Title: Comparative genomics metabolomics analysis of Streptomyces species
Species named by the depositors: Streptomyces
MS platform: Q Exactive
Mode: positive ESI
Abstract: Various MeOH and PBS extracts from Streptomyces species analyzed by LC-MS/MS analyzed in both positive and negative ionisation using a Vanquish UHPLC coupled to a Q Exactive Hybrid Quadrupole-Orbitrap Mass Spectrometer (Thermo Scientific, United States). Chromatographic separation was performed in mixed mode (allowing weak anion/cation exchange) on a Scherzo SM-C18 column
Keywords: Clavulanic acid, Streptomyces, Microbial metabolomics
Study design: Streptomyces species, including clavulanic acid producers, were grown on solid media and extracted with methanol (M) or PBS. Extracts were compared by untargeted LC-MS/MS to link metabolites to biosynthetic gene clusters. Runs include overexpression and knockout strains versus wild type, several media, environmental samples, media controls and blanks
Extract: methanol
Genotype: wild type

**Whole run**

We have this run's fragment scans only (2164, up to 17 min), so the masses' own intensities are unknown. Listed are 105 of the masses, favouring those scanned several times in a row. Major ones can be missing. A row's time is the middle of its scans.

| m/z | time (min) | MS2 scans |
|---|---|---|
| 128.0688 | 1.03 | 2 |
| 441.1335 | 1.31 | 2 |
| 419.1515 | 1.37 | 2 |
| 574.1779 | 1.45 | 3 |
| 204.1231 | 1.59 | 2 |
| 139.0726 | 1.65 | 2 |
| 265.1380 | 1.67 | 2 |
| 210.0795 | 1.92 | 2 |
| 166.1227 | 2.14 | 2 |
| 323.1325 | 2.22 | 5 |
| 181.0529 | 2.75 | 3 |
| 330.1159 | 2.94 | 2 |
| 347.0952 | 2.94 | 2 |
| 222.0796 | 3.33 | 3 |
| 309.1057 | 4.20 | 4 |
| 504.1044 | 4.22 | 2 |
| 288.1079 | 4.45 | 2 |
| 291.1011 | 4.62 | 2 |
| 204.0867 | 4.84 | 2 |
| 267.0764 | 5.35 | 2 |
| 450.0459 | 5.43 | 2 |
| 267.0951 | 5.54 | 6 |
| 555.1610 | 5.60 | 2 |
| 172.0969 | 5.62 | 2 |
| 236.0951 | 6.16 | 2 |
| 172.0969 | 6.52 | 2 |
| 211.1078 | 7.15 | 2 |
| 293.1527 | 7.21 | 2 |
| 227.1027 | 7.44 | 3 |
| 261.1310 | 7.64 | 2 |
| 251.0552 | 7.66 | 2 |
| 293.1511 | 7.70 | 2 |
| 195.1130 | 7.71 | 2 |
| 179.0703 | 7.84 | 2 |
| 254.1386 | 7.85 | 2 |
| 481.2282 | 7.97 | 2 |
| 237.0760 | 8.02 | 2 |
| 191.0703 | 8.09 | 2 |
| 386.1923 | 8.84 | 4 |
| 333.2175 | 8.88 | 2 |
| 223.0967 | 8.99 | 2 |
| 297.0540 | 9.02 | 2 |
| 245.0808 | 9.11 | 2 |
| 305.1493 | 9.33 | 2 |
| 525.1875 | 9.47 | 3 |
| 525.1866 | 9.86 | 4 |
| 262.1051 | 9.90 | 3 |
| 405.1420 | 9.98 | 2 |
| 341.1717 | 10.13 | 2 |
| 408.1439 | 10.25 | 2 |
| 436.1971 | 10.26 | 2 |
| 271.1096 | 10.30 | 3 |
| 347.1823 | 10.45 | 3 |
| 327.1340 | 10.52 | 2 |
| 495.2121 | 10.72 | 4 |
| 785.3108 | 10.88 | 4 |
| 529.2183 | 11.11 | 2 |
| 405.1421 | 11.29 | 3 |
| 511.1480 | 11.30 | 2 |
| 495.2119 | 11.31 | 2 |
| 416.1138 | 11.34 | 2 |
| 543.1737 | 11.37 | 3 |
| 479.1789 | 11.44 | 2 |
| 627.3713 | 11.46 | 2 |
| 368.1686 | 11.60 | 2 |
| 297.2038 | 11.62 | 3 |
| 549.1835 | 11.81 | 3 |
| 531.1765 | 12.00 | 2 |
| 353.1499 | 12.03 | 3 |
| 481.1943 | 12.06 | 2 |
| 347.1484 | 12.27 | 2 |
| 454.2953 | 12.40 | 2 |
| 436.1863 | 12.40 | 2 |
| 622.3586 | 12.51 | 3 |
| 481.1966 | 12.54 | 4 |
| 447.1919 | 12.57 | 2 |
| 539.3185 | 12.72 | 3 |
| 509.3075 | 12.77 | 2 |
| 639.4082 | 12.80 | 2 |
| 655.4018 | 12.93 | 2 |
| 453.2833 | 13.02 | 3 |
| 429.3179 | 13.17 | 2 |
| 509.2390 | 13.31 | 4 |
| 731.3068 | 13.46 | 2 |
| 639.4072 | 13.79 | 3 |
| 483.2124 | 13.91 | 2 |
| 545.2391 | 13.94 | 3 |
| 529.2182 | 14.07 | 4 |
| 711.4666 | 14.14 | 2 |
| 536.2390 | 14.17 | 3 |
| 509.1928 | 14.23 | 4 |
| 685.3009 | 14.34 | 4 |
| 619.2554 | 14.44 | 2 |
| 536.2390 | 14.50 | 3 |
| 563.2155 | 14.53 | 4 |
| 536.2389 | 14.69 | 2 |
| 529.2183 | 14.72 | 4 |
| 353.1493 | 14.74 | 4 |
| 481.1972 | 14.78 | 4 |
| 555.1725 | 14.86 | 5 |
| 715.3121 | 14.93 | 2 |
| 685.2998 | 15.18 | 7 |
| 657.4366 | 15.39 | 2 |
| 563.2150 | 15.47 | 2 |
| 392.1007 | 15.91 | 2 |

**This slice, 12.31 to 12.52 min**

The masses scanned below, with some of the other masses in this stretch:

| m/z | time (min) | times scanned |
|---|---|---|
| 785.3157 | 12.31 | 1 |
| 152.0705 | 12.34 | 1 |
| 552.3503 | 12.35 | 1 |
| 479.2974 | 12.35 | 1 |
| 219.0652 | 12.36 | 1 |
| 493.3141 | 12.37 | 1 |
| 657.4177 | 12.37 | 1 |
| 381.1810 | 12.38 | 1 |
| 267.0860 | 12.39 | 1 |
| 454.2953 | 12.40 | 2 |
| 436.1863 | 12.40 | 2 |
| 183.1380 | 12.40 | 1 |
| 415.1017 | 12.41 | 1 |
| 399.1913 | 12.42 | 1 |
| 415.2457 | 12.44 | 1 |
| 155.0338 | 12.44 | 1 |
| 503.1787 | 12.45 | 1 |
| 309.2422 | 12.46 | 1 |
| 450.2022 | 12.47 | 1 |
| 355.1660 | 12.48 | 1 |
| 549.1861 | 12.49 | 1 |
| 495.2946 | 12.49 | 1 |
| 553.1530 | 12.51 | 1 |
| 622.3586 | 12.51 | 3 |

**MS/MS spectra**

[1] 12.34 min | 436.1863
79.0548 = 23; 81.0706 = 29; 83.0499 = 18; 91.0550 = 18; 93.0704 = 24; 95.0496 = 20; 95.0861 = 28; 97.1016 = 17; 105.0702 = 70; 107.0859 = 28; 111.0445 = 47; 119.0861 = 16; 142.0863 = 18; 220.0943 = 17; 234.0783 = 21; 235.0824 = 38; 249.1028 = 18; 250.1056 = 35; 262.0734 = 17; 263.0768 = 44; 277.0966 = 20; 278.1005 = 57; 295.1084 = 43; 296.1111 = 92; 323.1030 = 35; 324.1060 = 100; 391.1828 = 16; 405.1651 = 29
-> Low-mass fragments fit 142.0863 C7H12NO2+, 119.0861 C9H11+, 111.0445 C6H7O2+, 107.0859 C8H11+, 105.0702 C8H9+, 97.1016 C7H13+, 95.0861 C7H11+, 95.0496 C6H7O+, 93.0704 C7H9+, 81.0706 C6H9+, 79.0548 C6H7+.

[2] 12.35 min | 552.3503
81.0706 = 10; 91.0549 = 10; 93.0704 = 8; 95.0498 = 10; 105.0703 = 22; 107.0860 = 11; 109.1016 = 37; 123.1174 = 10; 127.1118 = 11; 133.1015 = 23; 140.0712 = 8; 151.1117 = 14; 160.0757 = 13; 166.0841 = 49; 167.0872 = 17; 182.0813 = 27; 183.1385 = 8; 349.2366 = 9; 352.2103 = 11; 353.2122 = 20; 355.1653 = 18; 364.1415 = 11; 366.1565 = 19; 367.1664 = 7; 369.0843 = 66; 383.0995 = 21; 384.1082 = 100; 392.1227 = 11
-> Low-mass fragments fit 160.0757 C10H10NO+, 151.1117 C10H15O+, 140.0712 C7H10NO2+, 133.1015 C10H13+, 127.1118 C8H15O+, 123.1174 C9H15+, 109.1016 C8H13+, 107.0860 C8H11+, 105.0703 C8H9+, 95.0498 C6H7O+, 93.0704 C7H9+, 91.0549 C7H7+.

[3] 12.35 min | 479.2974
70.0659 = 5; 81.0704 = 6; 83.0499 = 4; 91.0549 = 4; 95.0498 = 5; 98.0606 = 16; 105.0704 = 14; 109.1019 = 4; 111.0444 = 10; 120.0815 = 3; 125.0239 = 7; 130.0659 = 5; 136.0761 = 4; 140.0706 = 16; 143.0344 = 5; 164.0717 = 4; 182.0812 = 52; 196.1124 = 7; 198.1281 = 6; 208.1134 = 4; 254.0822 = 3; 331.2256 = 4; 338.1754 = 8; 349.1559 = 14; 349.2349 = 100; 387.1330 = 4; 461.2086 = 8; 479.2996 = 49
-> Low-mass fragments fit 140.0706 C7H10NO2+, 125.0239 C6H5O3+, 111.0444 C6H7O2+, 105.0704 C8H9+, 98.0606 C5H8NO+, 81.0704 C6H9+.

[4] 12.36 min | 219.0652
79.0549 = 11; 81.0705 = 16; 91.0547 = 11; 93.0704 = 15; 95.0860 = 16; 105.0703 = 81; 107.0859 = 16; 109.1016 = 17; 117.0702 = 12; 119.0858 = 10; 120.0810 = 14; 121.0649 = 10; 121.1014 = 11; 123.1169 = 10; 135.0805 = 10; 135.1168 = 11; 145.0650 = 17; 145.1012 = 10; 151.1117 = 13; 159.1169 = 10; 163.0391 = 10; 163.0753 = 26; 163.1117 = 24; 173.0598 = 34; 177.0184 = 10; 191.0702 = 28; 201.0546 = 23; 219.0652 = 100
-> Precursor loses H2O to 201.0546, CO to 191.0702, CH2O2 to 173.0598, C2H2O3 to 145.0650. Low-mass fragments fit 121.0649 C8H9O+, 117.0702 C9H9+, 105.0703 C8H9+, 95.0860 C7H11+, 93.0704 C7H9+, 91.0547 C7H7+, 81.0705 C6H9+, 79.0549 C6H7+.

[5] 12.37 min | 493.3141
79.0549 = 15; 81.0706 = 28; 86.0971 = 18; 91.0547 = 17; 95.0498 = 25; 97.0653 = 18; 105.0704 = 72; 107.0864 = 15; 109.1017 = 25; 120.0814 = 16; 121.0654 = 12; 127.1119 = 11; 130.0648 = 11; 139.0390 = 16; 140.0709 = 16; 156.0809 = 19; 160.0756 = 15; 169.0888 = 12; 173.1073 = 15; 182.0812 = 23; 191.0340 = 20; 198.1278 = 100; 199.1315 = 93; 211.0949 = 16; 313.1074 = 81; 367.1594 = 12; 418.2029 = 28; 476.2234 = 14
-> Low-mass fragments fit 173.1073 C11H13N2+, 156.0809 C11H10N+, 140.0709 C7H10NO2+, 139.0390 C7H7O3+, 127.1119 C8H15O+, 121.0654 C8H9O+, 120.0814 C8H10N+, 109.1017 C8H13+, 105.0704 C8H9+, 97.0653 C6H9O+, 95.0498 C6H7O+, 91.0547 C7H7+, 86.0971 C5H12N+. Often a marker: 120.0814 (phenylalanine immonium), 91.0547 (benzyl or tropylium), 86.0971 (leucine or isoleucine immonium); isomers are possible.

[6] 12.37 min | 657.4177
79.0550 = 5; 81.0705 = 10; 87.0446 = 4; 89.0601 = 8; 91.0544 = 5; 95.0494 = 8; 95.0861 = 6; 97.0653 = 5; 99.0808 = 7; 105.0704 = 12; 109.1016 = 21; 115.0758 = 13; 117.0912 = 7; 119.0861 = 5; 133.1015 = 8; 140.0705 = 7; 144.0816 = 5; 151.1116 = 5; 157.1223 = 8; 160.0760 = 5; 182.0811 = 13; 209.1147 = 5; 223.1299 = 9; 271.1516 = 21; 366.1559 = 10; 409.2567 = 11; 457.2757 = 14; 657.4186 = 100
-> Low-mass fragments fit 157.1223 C9H17O2+, 140.0705 C7H10NO2+, 133.1015 C10H13+, 119.0861 C9H11+, 117.0912 C6H13O2+, 115.0758 C6H11O2+, 109.1016 C8H13+, 105.0704 C8H9+, 99.0808 C6H11O+, 97.0653 C6H9O+, 95.0861 C7H11+, 95.0494 C6H7O+, 91.0544 C7H7+, 89.0601 C4H9O2+, 87.0446 C4H7O2+, 81.0705 C6H9+. Often a marker: 91.0544 (benzyl or tropylium), 89.0601 (polyethylene glycol unit); isomers are possible.

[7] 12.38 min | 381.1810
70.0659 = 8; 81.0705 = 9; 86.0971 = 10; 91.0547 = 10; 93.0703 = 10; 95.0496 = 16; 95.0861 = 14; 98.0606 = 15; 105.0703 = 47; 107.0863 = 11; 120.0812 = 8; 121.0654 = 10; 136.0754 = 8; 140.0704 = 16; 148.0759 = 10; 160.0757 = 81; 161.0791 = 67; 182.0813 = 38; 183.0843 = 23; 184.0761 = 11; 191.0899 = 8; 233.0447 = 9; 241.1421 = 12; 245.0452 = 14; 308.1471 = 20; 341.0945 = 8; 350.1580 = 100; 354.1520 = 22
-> Ion formula probably C22H25N2O4+. (p = 0.63).
Annotated peaks: 70.0659 C4H8N+ | 81.0705 C6H9+ | 86.0971 C5H12N+ | 91.0547 C7H7+ | 93.0703 C7H9+ | 95.0496 C6H7O+ | 95.0861 C7H11+ | 98.0606 C5H8NO+ | 105.0703 C8H9+ | 107.0863 C8H11+ | 120.0812 C8H10N+ | 121.0654 C8H9O+ | 136.0754 C8H10NO+ | 140.0704 C7H10NO2+ | 148.0759 C9H10NO+ | 160.0757 C10H10NO+ | 182.0813 C9H12NO3+ | 184.0761 C12H10NO+

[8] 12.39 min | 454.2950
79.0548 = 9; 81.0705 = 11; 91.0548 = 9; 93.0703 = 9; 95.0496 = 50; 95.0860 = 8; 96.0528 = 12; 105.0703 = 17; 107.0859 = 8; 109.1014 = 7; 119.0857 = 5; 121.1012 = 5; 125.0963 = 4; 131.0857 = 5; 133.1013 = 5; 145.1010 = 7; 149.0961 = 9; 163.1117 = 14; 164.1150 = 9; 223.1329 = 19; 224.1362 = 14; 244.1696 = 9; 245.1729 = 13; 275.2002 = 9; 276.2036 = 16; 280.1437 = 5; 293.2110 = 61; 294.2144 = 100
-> Low-mass fragments fit 149.0961 C10H13O+, 133.1013 C10H13+, 109.1014 C8H13+, 107.0859 C8H11+, 105.0703 C8H9+, 95.0860 C7H11+, 95.0496 C6H7O+, 93.0703 C7H9+, 91.0548 C7H7+, 81.0705 C6H9+, 79.0548 C6H7+.

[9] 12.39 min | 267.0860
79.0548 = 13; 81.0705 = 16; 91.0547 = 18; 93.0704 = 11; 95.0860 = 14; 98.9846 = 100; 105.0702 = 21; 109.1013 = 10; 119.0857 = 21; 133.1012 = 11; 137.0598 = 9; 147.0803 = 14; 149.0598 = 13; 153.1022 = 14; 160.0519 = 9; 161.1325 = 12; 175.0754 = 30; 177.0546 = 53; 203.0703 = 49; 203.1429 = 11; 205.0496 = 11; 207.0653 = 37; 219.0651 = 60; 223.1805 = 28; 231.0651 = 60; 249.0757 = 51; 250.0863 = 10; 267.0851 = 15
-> Ion C13H15O6+, likely [M+H]+ of C13H14O6; structure open. (p = 0.83).
Annotated peaks: 79.0548 C6H7+ | 81.0705 C6H9+ | 91.0547 C7H7+ | 93.0704 C7H9+ | 95.0860 C7H11+ | 105.0702 C8H9+ | 119.0857 C9H11+ | 133.1012 C10H13+ | 137.0598 C8H9O2+ | 147.0803 C10H11O+ | 149.0598 C9H9O2+ | 175.0754 C11H11O2+ | 177.0546 C10H9O3+ | 203.0703 C12H11O3+ | 205.0496 C11H9O4+ | 207.0653 C11H11O4+ | 219.0651 C12H11O4+ | 231.0651 C13H11O4+ | 249.0757 C13H13O5+ | 267.0851 precursor

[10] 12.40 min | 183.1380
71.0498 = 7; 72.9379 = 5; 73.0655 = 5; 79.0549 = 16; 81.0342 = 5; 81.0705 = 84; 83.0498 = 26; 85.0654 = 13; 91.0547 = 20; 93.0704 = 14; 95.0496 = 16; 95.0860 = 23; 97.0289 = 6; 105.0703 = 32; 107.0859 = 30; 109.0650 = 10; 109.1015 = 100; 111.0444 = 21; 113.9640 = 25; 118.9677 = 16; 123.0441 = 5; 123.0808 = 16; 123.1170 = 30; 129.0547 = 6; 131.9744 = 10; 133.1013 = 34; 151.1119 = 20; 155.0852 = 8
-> Ion C11H19O2+, likely [M+H]+ of C11H18O2; structure open. (p = 0.86).
Annotated peaks: 71.0498 C4H7O+ | 73.0655 C4H9O+ | 79.0549 C6H7+ | 81.0342 C5H5O+ | 81.0705 C6H9+ | 83.0498 C5H7O+ | 85.0654 C5H9O+ | 91.0547 C7H7+ | 93.0704 C7H9+ | 95.0496 C6H7O+ | 95.0860 C7H11+ | 97.0289 C5H5O2+ | 105.0703 C8H9+ | 107.0859 C8H11+ | 109.0650 C7H9O+ | 109.1015 C8H13+ | 111.0444 C6H7O2+ | 123.0808 C8H11O+ | 123.1170 C9H15+ | 133.1013 C10H13+ | 151.1119 C10H15O+

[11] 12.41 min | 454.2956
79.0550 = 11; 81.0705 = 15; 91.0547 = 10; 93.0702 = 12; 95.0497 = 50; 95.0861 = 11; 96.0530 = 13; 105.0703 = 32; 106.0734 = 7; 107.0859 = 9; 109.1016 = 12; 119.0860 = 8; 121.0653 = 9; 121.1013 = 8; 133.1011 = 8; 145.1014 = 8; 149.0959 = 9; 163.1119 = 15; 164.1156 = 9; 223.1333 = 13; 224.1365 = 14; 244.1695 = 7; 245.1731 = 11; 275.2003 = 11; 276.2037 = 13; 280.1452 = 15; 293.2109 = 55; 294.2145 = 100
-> Low-mass fragments fit 163.1119 C11H15O+, 145.1014 C11H13+, 133.1011 C10H13+, 121.1013 C9H13+, 121.0653 C8H9O+, 119.0860 C9H11+, 109.1016 C8H13+, 107.0859 C8H11+, 105.0703 C8H9+, 95.0861 C7H11+, 95.0497 C6H7O+, 93.0702 C7H9+, 91.0547 C7H7+, 81.0705 C6H9+.

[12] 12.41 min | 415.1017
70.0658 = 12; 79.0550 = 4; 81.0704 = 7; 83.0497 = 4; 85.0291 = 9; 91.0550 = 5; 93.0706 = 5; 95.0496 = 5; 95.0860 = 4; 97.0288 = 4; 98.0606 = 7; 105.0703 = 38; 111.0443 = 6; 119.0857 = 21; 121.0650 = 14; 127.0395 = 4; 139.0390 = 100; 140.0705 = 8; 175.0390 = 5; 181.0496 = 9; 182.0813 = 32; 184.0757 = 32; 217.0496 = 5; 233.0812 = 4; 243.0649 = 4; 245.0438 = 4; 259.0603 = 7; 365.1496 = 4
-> Low-mass fragments fit 139.0390 C7H7O3+, 121.0650 C8H9O+, 119.0857 C9H11+, 111.0443 C6H7O2+, 105.0703 C8H9+, 98.0606 C5H8NO+, 81.0704 C6H9+. Ranked ion formulas (unconfirmed): C13H23N2O11S+, score 0.12.

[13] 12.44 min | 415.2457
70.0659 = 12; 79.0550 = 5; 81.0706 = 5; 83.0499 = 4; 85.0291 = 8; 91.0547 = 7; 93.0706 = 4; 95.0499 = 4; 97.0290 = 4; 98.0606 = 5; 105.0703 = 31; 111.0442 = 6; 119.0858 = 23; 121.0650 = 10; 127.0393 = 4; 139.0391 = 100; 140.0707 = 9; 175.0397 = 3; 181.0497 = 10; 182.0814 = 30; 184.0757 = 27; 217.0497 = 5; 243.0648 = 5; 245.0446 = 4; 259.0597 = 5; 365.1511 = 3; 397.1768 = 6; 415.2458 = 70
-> Low-mass fragments fit 140.0707 C7H10NO2+, 139.0391 C7H7O3+, 121.0650 C8H9O+, 119.0858 C9H11+, 111.0442 C6H7O2+, 105.0703 C8H9+, 98.0606 C5H8NO+, 91.0547 C7H7+.

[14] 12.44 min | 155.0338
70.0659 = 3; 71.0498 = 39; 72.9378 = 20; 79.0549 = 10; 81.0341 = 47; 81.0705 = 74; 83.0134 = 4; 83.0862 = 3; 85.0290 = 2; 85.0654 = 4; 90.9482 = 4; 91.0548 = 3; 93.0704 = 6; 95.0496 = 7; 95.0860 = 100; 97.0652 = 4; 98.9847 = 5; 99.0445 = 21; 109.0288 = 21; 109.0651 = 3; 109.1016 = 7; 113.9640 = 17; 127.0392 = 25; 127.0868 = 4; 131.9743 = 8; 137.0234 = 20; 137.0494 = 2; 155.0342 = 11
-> Ion C7H7O4+, likely [M+H]+ of C7H6O4; structure open. Much of the strong signal is not assigned to this ion.

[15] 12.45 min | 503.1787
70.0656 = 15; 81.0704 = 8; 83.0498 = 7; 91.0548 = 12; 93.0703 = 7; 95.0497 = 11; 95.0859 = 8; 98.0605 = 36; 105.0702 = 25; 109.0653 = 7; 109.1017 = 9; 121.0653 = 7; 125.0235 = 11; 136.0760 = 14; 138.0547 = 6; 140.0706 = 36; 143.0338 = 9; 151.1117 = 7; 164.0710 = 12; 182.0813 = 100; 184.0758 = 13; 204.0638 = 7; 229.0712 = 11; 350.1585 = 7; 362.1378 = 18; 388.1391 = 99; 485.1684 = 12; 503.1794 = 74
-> Ion formula probably C26H28N2NaO7+. This ion alone may not settle the call. (p = 0.65).
Annotated peaks: 70.0656 C4H8N+ | 81.0704 C6H9+ | 83.0498 C5H7O+ | 91.0548 C7H7+ | 93.0703 C7H9+ | 95.0497 C6H7O+ | 95.0859 C7H11+ | 98.0605 C5H8NO+ | 105.0702 C8H9+ | 109.0653 C7H9O+ | 109.1017 C8H13+ | 121.0653 C8H9O+ | 125.0235 C6H5O3+ | 136.0760 C8H10NO+ | 138.0547 C7H8NO2+ | 140.0706 C7H10NO2+ | 143.0338 C6H7O4+ | 151.1117 C10H15O+ | 164.0710 C9H10NO2+ | 182.0813 C9H12NO3+ | 184.0758 C12H10NO+ | 204.0638 C9H11NNaO3+ | 229.0712 C10H13O6+ | 362.1378 C20H21NNaO4+ | 388.1391 C20H22NO7+ | 485.1684 C26H26N2NaO6+ | 503.1794 precursor

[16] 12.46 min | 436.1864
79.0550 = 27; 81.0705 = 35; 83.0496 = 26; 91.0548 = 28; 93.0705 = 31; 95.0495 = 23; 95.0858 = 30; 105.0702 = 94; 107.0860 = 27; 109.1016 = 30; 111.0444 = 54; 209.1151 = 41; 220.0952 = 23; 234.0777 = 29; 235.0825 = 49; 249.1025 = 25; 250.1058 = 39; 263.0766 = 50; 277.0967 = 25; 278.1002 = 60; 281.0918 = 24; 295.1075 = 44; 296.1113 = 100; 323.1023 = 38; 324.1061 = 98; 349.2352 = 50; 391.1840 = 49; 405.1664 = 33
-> Low-mass fragments fit 111.0444 C6H7O2+, 109.1016 C8H13+, 107.0860 C8H11+, 105.0702 C8H9+, 95.0858 C7H11+, 95.0495 C6H7O+, 93.0705 C7H9+, 91.0548 C7H7+, 83.0496 C5H7O+, 81.0705 C6H9+. Often a marker: 91.0548 (benzyl or tropylium); isomers are possible.

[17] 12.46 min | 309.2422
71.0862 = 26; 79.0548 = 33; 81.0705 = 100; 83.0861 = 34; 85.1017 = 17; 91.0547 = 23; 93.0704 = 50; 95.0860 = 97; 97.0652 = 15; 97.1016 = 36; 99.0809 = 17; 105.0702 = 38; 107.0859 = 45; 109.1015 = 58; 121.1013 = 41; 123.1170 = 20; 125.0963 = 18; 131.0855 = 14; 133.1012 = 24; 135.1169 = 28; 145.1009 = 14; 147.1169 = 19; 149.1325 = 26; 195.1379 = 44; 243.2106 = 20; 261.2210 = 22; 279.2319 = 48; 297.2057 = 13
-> A weak lead: MG 16:2, C19H34O4, [M+H-H2O]+. (p = 0.55).
Annotated peaks: 71.0862 C5H11+ | 79.0548 C6H7+ | 81.0705 C6H9+ | 83.0861 C6H11+ | 85.1017 C6H13+ | 91.0547 C7H7+ | 93.0704 C7H9+ | 95.0860 C7H11+ | 97.0652 C6H9O+ | 97.1016 C7H13+ | 99.0809 C6H11O+ | 105.0702 C8H9+ | 107.0859 C8H11+ | 109.1015 C8H13+ | 121.1013 C9H13+ | 123.1170 C9H15+ | 125.0963 C8H13O+ | 131.0855 C10H11+ | 133.1012 C10H13+ | 135.1169 C10H15+ | 145.1009 C11H13+ | 147.1169 C11H15+ | 149.1325 C11H17+ | 195.1379 C12H19O2+ | 243.2106 C18H27+ | 279.2319 C18H31O2+

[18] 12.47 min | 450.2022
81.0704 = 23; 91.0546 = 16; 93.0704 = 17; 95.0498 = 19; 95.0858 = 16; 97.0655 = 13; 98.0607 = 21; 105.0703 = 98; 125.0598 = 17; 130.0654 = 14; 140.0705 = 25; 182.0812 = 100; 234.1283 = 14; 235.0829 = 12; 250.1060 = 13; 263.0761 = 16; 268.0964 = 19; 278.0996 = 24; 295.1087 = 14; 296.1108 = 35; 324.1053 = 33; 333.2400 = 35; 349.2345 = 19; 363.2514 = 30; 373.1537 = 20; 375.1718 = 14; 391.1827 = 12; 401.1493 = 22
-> Precursor loses C2H5NO2 to 375.1718. Low-mass fragments fit 130.0654 C9H8N+, 125.0598 C7H9O2+, 105.0703 C8H9+, 98.0607 C5H8NO+, 97.0655 C6H9O+, 95.0858 C7H11+, 95.0498 C6H7O+, 93.0704 C7H9+, 91.0546 C7H7+, 81.0704 C6H9+. Often a marker: 91.0546 (benzyl or tropylium); isomers are possible.

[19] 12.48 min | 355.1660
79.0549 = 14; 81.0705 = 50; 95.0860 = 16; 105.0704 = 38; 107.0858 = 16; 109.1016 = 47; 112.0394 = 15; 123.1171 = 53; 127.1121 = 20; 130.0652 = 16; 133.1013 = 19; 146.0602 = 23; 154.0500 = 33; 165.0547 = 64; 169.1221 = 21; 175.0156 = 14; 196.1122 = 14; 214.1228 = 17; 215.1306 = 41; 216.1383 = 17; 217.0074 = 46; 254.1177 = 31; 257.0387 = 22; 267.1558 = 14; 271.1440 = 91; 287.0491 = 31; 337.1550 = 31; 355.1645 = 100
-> Probably not a sample metabolite as such: calcium adduct ion, CaC14H27N4O4+. (p = 0.52)

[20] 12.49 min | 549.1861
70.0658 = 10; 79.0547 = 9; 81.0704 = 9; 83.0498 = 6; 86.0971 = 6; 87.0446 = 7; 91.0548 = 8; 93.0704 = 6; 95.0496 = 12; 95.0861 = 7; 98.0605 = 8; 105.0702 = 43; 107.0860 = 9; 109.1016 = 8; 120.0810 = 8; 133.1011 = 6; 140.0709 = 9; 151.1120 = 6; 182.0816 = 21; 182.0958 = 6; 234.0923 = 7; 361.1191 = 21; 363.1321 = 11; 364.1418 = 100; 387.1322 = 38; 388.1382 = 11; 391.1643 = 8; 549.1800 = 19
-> Low-mass fragments fit 151.1120 C10H15O+, 140.0709 C7H10NO2+, 133.1011 C10H13+, 120.0810 C8H10N+, 109.1016 C8H13+, 107.0860 C8H11+, 105.0702 C8H9+, 98.0605 C5H8NO+, 95.0861 C7H11+, 95.0496 C6H7O+, 93.0704 C7H9+, 91.0548 C7H7+, 87.0446 C4H7O2+, 86.0971 C5H12N+, 83.0498 C5H7O+, 81.0704 C6H9+, 79.0547 C6H7+. Ranked ion formulas (unconfirmed): C29H29N2O9+, score 0.09.

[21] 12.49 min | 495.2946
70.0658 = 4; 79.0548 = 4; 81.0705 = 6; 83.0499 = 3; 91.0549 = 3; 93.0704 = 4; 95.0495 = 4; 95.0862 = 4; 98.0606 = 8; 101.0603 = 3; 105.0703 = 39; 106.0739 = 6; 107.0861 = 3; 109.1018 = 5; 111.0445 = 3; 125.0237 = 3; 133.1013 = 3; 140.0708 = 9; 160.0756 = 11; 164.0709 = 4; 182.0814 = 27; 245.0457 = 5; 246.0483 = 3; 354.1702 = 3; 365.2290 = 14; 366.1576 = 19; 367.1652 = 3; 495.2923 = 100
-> Low-mass fragments fit 140.0708 C7H10NO2+, 133.1013 C10H13+, 125.0237 C6H5O3+, 111.0445 C6H7O2+, 109.1018 C8H13+, 107.0861 C8H11+, 105.0703 C8H9+, 101.0603 C5H9O2+, 98.0606 C5H8NO+, 95.0862 C7H11+, 95.0495 C6H7O+, 93.0704 C7H9+, 91.0549 C7H7+, 81.0705 C6H9+, 79.0548 C6H7+, 70.0658 C4H8N+.

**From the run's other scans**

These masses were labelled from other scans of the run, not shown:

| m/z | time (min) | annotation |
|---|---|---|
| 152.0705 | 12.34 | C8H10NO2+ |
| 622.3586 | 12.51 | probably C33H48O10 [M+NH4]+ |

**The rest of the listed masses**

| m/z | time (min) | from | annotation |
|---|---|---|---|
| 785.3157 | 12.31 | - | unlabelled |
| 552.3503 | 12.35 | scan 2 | unlabelled |
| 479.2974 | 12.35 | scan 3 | unlabelled |
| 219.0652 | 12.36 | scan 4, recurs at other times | unlabelled (perhaps background, or a peak's tail) |
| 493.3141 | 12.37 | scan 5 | unlabelled |
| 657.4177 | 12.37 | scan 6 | unlabelled |
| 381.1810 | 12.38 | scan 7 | tentatively C22H25N2O4+ |
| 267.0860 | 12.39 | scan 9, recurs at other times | probably C13H14O6 [M+H]+ (perhaps background, or a peak's tail) |
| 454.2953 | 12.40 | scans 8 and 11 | unlabelled |
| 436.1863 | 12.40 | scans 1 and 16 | unlabelled |
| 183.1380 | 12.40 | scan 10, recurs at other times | probably C11H18O2 [M+H]+ (perhaps background, or a peak's tail) |
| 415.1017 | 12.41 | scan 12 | unlabelled |
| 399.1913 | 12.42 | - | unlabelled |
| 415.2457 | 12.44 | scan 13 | unlabelled |
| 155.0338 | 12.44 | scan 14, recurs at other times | probably C7H6O4 [M+H]+ (the spectrum may be mixed) (perhaps background, or a peak's tail) |
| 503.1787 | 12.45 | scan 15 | tentatively C26H28N2NaO7+ |
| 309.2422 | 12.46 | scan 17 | tentatively MG 16:2, C19H34O4 [M+H-H2O]+, though it lies in a PEG-type series |
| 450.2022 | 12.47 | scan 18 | unlabelled |
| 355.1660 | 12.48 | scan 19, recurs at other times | probably a calcium adduct ion (perhaps background, or a peak's tail) |
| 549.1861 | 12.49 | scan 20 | unlabelled |
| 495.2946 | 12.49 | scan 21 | unlabelled |
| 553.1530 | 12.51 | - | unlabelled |